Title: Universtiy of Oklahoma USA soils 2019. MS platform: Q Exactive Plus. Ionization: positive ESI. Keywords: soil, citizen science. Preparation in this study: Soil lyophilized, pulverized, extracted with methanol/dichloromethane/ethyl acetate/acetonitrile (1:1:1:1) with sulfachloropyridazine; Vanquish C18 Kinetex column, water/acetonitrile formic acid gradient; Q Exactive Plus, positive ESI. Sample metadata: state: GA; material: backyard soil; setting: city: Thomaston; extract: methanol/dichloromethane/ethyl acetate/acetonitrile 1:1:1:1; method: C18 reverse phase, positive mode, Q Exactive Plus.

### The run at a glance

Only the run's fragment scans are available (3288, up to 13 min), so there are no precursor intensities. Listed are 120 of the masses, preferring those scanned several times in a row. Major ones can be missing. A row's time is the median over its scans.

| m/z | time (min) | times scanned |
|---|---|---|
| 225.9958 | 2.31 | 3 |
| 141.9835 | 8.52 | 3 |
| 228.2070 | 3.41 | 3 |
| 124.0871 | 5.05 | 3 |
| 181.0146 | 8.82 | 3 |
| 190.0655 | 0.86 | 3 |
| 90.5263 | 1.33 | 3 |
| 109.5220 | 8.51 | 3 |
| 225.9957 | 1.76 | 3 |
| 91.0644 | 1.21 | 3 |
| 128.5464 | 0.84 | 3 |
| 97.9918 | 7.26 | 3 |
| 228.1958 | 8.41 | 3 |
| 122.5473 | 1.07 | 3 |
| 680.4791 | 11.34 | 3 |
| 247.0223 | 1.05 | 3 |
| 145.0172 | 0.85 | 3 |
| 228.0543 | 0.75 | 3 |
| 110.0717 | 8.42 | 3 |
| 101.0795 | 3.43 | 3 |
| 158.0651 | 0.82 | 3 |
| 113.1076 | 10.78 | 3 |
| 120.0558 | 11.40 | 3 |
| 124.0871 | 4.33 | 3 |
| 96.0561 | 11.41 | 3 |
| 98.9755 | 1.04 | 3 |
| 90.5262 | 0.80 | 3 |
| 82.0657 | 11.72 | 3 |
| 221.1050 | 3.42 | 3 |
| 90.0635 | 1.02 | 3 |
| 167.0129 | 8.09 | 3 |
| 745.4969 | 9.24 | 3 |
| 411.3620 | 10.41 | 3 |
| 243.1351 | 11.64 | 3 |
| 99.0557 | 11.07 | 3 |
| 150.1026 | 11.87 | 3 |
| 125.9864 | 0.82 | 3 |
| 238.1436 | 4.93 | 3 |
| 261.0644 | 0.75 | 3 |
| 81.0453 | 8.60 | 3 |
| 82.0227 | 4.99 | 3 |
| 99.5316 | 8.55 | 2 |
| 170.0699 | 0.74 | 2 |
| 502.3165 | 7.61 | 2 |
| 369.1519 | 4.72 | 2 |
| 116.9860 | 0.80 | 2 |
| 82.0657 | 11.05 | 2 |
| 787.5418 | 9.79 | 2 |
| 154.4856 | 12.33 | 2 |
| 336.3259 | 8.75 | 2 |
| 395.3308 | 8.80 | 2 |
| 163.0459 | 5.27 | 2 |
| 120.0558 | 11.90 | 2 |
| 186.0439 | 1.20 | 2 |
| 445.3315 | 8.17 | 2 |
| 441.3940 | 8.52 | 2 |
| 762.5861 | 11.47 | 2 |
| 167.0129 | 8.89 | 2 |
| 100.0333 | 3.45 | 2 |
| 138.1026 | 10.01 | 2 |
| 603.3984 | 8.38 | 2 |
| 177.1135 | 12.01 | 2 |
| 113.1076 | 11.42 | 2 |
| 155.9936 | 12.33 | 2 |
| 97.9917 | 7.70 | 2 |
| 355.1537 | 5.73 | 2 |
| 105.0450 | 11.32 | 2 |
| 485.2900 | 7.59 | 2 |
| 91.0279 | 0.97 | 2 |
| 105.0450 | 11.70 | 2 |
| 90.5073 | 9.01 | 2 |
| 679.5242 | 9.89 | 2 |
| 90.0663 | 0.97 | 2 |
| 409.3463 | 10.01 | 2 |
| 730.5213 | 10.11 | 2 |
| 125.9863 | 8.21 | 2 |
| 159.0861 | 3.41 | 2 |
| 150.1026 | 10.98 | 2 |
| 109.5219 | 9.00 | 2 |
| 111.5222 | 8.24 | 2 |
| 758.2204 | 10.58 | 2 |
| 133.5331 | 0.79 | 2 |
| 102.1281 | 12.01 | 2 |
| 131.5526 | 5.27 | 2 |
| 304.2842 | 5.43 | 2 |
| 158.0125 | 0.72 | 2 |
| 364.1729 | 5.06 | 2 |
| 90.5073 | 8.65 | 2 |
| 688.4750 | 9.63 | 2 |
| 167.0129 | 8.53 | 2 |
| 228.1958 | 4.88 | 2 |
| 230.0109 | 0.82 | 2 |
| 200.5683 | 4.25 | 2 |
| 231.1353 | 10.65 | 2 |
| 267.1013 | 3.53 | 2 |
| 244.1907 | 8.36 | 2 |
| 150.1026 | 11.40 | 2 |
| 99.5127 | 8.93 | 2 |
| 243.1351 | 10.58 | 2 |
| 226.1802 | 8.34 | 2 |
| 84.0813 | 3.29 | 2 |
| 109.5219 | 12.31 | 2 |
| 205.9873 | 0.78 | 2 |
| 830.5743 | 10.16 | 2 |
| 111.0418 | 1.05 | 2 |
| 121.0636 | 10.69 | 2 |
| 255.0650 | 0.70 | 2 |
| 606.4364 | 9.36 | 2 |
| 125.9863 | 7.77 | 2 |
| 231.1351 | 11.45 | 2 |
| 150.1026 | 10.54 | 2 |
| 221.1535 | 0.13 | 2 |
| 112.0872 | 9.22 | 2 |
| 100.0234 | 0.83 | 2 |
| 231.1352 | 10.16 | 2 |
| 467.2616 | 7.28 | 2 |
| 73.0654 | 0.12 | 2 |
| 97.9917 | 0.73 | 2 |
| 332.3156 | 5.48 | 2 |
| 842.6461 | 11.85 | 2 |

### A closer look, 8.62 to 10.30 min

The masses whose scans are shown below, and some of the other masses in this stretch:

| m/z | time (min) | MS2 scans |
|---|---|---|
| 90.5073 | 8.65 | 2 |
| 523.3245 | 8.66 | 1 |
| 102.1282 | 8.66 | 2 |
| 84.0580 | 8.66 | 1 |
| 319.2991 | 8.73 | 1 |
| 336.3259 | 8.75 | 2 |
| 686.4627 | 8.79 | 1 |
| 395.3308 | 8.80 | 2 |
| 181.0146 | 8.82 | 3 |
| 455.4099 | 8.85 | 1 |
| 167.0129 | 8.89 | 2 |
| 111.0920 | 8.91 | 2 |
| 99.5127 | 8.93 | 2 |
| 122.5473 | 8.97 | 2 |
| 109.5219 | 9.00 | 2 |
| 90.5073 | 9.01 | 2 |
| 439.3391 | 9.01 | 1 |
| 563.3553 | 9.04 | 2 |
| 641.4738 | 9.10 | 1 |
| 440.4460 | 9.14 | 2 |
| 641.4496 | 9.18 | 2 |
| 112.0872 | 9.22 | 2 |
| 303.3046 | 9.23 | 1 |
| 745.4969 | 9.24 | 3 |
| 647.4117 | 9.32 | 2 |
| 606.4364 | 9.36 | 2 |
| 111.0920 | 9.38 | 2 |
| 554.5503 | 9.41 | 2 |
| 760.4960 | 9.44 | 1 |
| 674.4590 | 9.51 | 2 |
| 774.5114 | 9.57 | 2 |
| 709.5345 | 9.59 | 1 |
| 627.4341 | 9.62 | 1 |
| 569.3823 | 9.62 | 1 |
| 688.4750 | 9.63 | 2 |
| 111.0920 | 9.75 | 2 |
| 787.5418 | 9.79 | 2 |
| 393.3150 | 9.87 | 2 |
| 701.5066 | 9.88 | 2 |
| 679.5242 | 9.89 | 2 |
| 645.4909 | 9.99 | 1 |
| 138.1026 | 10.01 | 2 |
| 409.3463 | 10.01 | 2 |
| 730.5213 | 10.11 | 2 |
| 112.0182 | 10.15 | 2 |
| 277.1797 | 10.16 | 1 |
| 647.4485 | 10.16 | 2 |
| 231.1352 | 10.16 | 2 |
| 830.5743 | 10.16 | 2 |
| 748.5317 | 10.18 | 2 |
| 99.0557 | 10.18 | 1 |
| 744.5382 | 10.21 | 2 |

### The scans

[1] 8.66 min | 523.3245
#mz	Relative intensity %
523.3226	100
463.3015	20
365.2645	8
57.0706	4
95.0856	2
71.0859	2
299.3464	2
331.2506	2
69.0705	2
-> Likely formula C27H48O8 ([M+Na]+, ion C27H48NaO8+).
Candidates for C27H48O8 [M+Na]+, with the chance of each: 2,3-diacetyloxypropyl 12-acetyloxyoctadecanoate, CCCCCCC(CCCCCCCCCCC(=O)OCC(COC(C)=O)OC(C)=O)OC(C)=O, p=0.27; CCCCCCCC(CCCCCCCCCC(=O)OCC(COC(C)=O)OC(C)=O)OC(C)=O, p=0.07; 1,3-diacetyloxypropan-2-yl 10-acetyloxyoctadecanoate, CCCCCCCCC(CCCCCCCCC(=O)OC(COC(C)=O)COC(C)=O)OC(C)=O, p=0.05; 1,3-diacetyloxypropan-2-yl 9-acetyloxyoctadecanoate, CCCCCCCCCC(CCCCCCCC(=O)OC(COC(C)=O)COC(C)=O)OC(C)=O, p=0.03; other, p=0.58
Peaks: 57.0706 = C4H9+; 69.0705 = C5H9+; 71.0859 = C5H11+; 95.0856 = C7H11+; 331.2506 = C18H35O5+; 463.3015 = C25H44NaO6+ loss of C2H4O2; 523.3226 = C27H48NaO8+ precursor

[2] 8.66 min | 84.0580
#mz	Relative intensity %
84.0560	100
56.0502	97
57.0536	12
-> Likely formula C3H5N3 ([M+H]+, ion C3H6N3+).

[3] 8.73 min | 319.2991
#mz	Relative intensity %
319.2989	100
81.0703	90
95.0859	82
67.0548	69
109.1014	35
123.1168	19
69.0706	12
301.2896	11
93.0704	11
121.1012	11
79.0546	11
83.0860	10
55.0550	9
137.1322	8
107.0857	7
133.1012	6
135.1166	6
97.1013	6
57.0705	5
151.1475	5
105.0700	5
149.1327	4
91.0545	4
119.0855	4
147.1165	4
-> Ion formula C22H39O+; adduct and structure open. Class: Fatty Acyls.
Peaks: 55.0550 = C4H7+; 57.0705 = C4H9+; 67.0548 = C5H7+; 69.0706 = C5H9+; 79.0546 = C6H7+; 81.0703 = C6H9+; 83.0860 = C6H11+; 91.0545 = C7H7+; 93.0704 = C7H9+; 95.0859 = C7H11+; 97.1013 = C7H13+; 105.0700 = C8H9+; 107.0857 = C8H11+; 109.1014 = C8H13+; 119.0855 = C9H11+; 121.1012 = C9H13+; 123.1168 = C9H15+; 133.1012 = C10H13+; 135.1166 = C10H15+; 137.1322 = C10H17+; 147.1165 = C11H15+; 149.1327 = C11H17+; 151.1475 = C11H19+; 301.2896 = C22H37+ loss of H2O; 319.2989 = C22H39O+ precursor

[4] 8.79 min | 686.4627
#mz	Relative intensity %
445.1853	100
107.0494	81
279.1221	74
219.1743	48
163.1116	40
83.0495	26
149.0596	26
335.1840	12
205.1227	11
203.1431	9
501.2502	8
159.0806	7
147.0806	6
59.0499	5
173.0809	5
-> Likely formula C40H60O8 ([M+NH4]+, ion C40H64NO8+). Class: Benzene and substituted derivatives.
Candidates for C40H60O8 [M+NH4]+, with the chance of each: CC(C)(C)c1cc(CCC(=O)OCC2(COC(=O)CCc3cc(C(C)(C)C)c(O)c(C(C)(C)C)c3)COCOC2)cc(C(C)(C)C)c1O (in silico), p=0.19; CC(COC=O)(COC(=O)CCc1cc(C(C)(C)C)c(O)c(C(C)(C)C)c1)COC(=O)CCc1cc(C(C)(C)C)c(O)c(C(C)(C)C)c1, p=0.05; other, p=0.76
Peaks: 59.0499 = C3H7O+; 83.0495 = C5H7O+; 107.0494 = C7H7O+; 147.0806 = C10H11O+; 149.0596 = C9H9O2+; 159.0806 = C11H11O+; 163.1116 = C11H15O+; 173.0809 = C8H13O4+; 203.1431 = C14H19O+; 205.1227 = C13H17O2+; 219.1743 = C15H23O+; 279.1221 = C15H19O5+; 335.1840 = C19H27O5+; 445.1853 = C24H29O8+; 501.2502 = C28H37O8+

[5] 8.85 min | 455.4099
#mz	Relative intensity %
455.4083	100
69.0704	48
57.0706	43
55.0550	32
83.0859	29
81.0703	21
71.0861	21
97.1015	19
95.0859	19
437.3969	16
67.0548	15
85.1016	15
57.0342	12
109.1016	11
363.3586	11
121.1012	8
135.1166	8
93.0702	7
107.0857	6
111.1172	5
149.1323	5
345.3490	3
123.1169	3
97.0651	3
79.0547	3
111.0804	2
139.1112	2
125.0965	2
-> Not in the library, but it fragments like MG 24:1 offset by +14.0157 = +CH2. So [M+H]+ of C28H54O4. Suggests one more CH2 (methylated form or homolog). The scaffold is a hypothesis.
Peaks: 55.0550 = C4H7+; 57.0342 = C3H5O+; 57.0706 = C4H9+; 67.0548 = C5H7+; 69.0704 = C5H9+; 71.0861 = C5H11+; 79.0547 = C6H7+; 81.0703 = C6H9+; 83.0859 = C6H11+; 85.1016 = C6H13+; 93.0702 = C7H9+; 95.0859 = C7H11+; 97.0651 = C6H9O+; 97.1015 = C7H13+; 107.0857 = C8H11+; 109.1016 = C8H13+; 111.0804 = C7H11O+; 111.1172 = C8H15+; 121.1012 = C9H13+; 123.1169 = C9H15+; 125.0965 = C8H13O+; 135.1166 = C10H15+; 139.1112 = C9H15O+; 149.1323 = C11H17+; 455.4083 = C28H55O4+ precursor

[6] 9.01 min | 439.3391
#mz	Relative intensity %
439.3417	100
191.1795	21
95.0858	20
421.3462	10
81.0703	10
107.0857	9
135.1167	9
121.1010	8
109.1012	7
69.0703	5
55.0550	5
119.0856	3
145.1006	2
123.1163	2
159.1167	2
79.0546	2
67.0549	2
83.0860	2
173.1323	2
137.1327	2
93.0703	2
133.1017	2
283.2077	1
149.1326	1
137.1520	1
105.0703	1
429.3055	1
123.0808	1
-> By mass alone: 173.1323 C13H17+, 159.1167 C12H15+, 149.1326 C11H17+, 137.1327 C10H17+, 135.1167 C10H15+, 133.1017 C10H13+, 121.1010 C9H13+, 119.0856 C9H11+, 109.1012 C8H13+, 107.0857 C8H11+, 105.0703 C8H9+, 95.0858 C7H11+, 93.0703 C7H9+, 83.0860 C6H11+, 81.0703 C6H9+, 79.0546 C6H7+, 69.0703 C5H9+, 67.0549 C5H7+, 55.0550 C4H7+.

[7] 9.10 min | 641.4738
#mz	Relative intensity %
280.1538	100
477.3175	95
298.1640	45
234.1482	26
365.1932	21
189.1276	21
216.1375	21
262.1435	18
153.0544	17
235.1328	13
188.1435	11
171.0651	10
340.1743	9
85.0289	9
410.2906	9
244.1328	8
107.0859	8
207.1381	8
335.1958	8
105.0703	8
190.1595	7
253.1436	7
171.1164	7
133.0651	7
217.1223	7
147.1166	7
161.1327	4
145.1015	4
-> Tentative composition C35H65N2O8+. This ion alone may not settle the call.
Peaks: 85.0289 = C4H5O2+; 105.0703 = C8H9+; 107.0859 = C8H11+; 133.0651 = C9H9O+; 147.1166 = C11H15+; 153.0544 = C8H9O3+; 171.0651 = C8H11O4+; 171.1164 = C13H15+; 188.1435 = C13H18N+; 189.1276 = C13H17O+; 190.1595 = C13H20N+; 207.1381 = C13H19O2+; 216.1375 = C14H18NO+; 217.1223 = C14H17O2+; 234.1482 = C14H20NO2+; 235.1328 = C14H19O3+; 244.1328 = C15H18NO2+; 253.1436 = C14H21O4+; 262.1435 = C15H20NO3+; 280.1538 = C15H22NO4+; 298.1640 = C15H24NO5+; 335.1958 = C18H27N2O4+; 340.1743 = C17H26NO6+; 365.1932 = C15H29N2O8+; 410.2906 = C23H40NO5+; 477.3175 = C23H45N2O8+

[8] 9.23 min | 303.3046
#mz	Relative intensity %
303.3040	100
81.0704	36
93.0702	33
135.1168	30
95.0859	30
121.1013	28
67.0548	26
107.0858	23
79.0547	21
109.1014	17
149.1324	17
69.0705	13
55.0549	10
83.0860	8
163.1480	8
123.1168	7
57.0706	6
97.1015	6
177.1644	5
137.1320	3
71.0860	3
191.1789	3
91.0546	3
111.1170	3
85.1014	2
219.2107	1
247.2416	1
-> Ion formula C22H39+; adduct and structure open.
Candidates for C22H40O [M+H-H2O]+, with the chance of each: 2-ethyl-3-[(2Z,5Z)-octadeca-2,5-dienyl]oxirane, CCCCCCCCCCCCC=CCC=CCC1OC1CC, p=0.05; CCC=CCC=CCC=CC(O)CCCCCCCCCCC (in silico), p=0.03; 2-dodecyl-3-[(2Z,5Z)-octa-2,5-dienyl]oxirane, CCC=CCC=CCC1OC1CCCCCCCCCCCC, p=0.03; other, p=0.89
Peaks: 55.0549 = C4H7+; 57.0706 = C4H9+; 67.0548 = C5H7+; 69.0705 = C5H9+; 71.0860 = C5H11+; 79.0547 = C6H7+; 81.0704 = C6H9+; 83.0860 = C6H11+; 85.1014 = C6H13+; 91.0546 = C7H7+; 93.0702 = C7H9+; 95.0859 = C7H11+; 97.1015 = C7H13+; 107.0858 = C8H11+; 109.1014 = C8H13+; 111.1170 = C8H15+; 121.1013 = C9H13+; 123.1168 = C9H15+; 135.1168 = C10H15+; 137.1320 = C10H17+; 149.1324 = C11H17+; 163.1480 = C12H19+; 177.1644 = C13H21+; 191.1789 = C14H23+; 303.3040 = C22H39+ precursor

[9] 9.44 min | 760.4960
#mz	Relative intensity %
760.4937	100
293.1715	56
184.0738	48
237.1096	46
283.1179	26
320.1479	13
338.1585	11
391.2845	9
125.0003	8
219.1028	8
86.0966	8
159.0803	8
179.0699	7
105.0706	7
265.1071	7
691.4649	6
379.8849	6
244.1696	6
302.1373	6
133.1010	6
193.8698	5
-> The ion is best explained as C43H71NO8P+.
Peaks: 86.0966 = C5H12N+; 105.0706 = C8H9+; 125.0003 = C2H6O4P+; 133.1010 = C10H13+; 159.0803 = C11H11O+; 179.0699 = C10H11O3+; 184.0738 = C5H15NO4P+; 219.1028 = C13H15O3+; 244.1696 = C16H22NO+; 265.1071 = C14H17O5+; 302.1373 = C10H25NO7P+; 391.2845 = C24H39O4+; 760.4937 = C43H71NO8P+ precursor

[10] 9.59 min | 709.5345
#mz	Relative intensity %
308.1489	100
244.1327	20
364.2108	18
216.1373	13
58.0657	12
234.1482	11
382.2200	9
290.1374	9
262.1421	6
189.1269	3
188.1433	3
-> By mass alone: 58.0657 C3H8N+. Candidate ion formulas, none certain: C40H73N2O8+, score 0.12.

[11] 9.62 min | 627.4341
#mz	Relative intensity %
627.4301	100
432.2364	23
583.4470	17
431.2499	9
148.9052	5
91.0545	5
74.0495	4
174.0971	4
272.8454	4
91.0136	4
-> Neutral losses: CO2 to 583.4470. By mass alone: 91.0545 C7H7+. Possible markers: 91.0545 (benzyl or tropylium).

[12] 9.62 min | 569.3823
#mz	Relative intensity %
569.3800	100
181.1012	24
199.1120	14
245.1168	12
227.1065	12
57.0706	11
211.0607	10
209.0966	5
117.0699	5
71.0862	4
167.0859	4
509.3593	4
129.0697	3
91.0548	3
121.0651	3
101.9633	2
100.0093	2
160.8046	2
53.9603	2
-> By mass alone: 129.0697 C10H9+, 117.0699 C9H9+, 91.0548 C7H7+, 71.0862 C5H11+, 57.0706 C4H9+. Candidate ion formulas, none certain: C35H53O6+, score 0.49; C30H58KO7+, score 0.14.

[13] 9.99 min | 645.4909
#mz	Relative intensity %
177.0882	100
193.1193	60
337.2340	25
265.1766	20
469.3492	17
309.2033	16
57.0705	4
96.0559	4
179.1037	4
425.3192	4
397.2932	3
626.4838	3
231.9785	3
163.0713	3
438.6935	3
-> Unassigned.

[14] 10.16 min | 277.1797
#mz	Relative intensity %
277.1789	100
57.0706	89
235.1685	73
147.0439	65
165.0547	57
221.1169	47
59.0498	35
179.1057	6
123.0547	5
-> Tentatively 3,5-Di-tert-butyl-4-hydroxycinnamic acid, (E)-, CC(C)(C)c1cc(C=CC(=O)O)cc(C(C)(C)C)c1O (C17H24O3, [M+H]+). Class: Cinnamic acids and derivatives.
Candidates for C17H24O3 [M+H]+, with the chance of each: 3,5-Di-tert-butyl-4-hydroxycinnamic acid, (E)-, CC(C)(C)c1cc(C=CC(=O)O)cc(C(C)(C)C)c1O, p=0.67; 6,8-ditert-butyl-2-hydroxy-2,3-dihydrochromen-4-one, CC(C)(C)c1cc2c(c(C(C)(C)C)c1)OC(O)CC2=O, p=0.04; other, p=0.29
Peaks: 57.0706 = C4H9+; 59.0498 = C3H7O+; 147.0439 = C9H7O2+; 165.0547 = C9H9O3+; 221.1169 = C13H17O3+ loss of C4H8; 235.1685 = C15H23O2+ loss of C2H2O; 277.1789 = C17H25O3+ precursor

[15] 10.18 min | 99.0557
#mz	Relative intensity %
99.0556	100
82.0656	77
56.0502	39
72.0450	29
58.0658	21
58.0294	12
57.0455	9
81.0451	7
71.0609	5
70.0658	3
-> Likely formula C4H6N2O ([M+H]+, ion C4H7N2O+).

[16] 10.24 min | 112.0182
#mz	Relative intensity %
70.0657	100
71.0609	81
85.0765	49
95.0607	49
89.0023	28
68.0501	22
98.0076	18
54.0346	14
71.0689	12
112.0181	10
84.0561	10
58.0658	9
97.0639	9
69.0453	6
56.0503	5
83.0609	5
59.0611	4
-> Unassigned.

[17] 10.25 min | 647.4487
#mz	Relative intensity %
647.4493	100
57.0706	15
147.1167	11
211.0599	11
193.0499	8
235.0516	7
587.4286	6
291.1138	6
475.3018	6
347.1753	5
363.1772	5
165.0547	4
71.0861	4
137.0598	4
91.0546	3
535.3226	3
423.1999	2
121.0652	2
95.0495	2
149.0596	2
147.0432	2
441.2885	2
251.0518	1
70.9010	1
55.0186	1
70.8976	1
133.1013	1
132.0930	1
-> Tentative composition C36H64NaO8+. This ion alone may not settle the call.
Peaks: 55.0186 = C3H3O+; 57.0706 = C4H9+; 71.0861 = C5H11+; 91.0546 = C7H7+; 95.0495 = C6H7O+; 121.0652 = C8H9O+; 133.1013 = C10H13+; 137.0598 = C8H9O2+; 147.1167 = C11H15+; 149.0596 = C9H9O2+; 165.0547 = C9H9O3+; 193.0499 = C10H9O4+; 211.0599 = C10H11O5+; 251.0518 = C10H12NaO6+; 363.1772 = C18H28NaO6+; 423.1999 = C20H32NaO8+; 441.2885 = C24H41O7+; 475.3018 = C26H44NaO6+; 535.3226 = C28H48NaO8+; 587.4286 = C34H60NaO6+ loss of C2H4O2; 647.4493 = C36H64NaO8+ precursor

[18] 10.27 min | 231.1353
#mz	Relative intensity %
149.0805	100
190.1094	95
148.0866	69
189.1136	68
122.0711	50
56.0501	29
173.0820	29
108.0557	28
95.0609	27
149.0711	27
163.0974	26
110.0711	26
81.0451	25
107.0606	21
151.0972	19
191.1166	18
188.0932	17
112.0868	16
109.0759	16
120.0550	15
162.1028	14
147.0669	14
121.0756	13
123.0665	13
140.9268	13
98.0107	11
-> By mass alone: 148.0866 C8H10N3+, 122.0711 C6H8N3+, 112.0868 C5H10N3+, 110.0711 C5H8N3+, 109.0759 C6H9N2+, 95.0609 C5H7N2+, 81.0451 C4H5N2+, 56.0501 C3H6N+. Possible markers: 110.0711 (histidine immonium).

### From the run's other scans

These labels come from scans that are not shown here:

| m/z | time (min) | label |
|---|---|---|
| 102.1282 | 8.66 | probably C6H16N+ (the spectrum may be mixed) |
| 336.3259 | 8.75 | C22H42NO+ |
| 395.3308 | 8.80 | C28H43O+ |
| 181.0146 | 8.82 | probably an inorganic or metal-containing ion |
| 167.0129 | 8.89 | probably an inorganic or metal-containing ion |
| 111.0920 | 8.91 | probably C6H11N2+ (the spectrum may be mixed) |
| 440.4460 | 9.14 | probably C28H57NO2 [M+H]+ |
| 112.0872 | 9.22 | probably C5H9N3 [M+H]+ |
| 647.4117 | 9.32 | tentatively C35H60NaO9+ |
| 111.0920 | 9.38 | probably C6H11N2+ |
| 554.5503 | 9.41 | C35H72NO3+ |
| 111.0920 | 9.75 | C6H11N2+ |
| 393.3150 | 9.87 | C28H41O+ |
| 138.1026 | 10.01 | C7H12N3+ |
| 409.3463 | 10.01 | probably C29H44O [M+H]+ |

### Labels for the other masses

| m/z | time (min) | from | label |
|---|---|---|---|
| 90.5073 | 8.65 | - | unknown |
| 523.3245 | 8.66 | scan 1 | probably C27H48O8 [M+Na]+ |
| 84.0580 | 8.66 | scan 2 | probably C3H5N3 [M+H]+ |
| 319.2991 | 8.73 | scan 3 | C22H39O+ |
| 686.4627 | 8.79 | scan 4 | probably C40H60O8 [M+NH4]+ |
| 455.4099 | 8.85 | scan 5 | probably C28H54O4 [M+H]+ |
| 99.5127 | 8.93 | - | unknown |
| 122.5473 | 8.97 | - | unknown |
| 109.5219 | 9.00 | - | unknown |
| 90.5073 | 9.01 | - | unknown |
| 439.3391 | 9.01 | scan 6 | unknown |
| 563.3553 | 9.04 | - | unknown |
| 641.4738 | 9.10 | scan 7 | tentatively C35H65N2O8+ |
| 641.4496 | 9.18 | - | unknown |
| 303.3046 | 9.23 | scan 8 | C22H39+ |
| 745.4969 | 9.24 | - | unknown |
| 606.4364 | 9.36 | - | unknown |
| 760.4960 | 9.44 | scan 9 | C43H71NO8P+ |
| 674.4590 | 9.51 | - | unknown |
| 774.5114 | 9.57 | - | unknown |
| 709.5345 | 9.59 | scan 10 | unknown |
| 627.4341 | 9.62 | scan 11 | unknown |
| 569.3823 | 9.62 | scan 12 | unknown |
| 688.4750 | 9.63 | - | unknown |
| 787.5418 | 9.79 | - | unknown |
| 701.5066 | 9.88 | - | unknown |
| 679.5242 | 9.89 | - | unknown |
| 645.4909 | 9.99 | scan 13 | unknown |
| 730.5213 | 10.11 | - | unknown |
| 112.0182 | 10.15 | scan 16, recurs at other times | unknown (perhaps background, or a peak's tail) |
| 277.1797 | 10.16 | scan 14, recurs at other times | tentatively 3,5-Di-tert-butyl-4-hydroxycinnamic acid, (E)-, C17H24O3 [M+H]+, usually a lab contaminant (perhaps background, or a peak's tail) |
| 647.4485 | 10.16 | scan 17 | tentatively C36H64NaO8+ |
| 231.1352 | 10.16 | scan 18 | unknown |
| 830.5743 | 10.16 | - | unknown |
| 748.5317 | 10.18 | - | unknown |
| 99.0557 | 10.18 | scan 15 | probably C4H6N2O [M+H]+ |
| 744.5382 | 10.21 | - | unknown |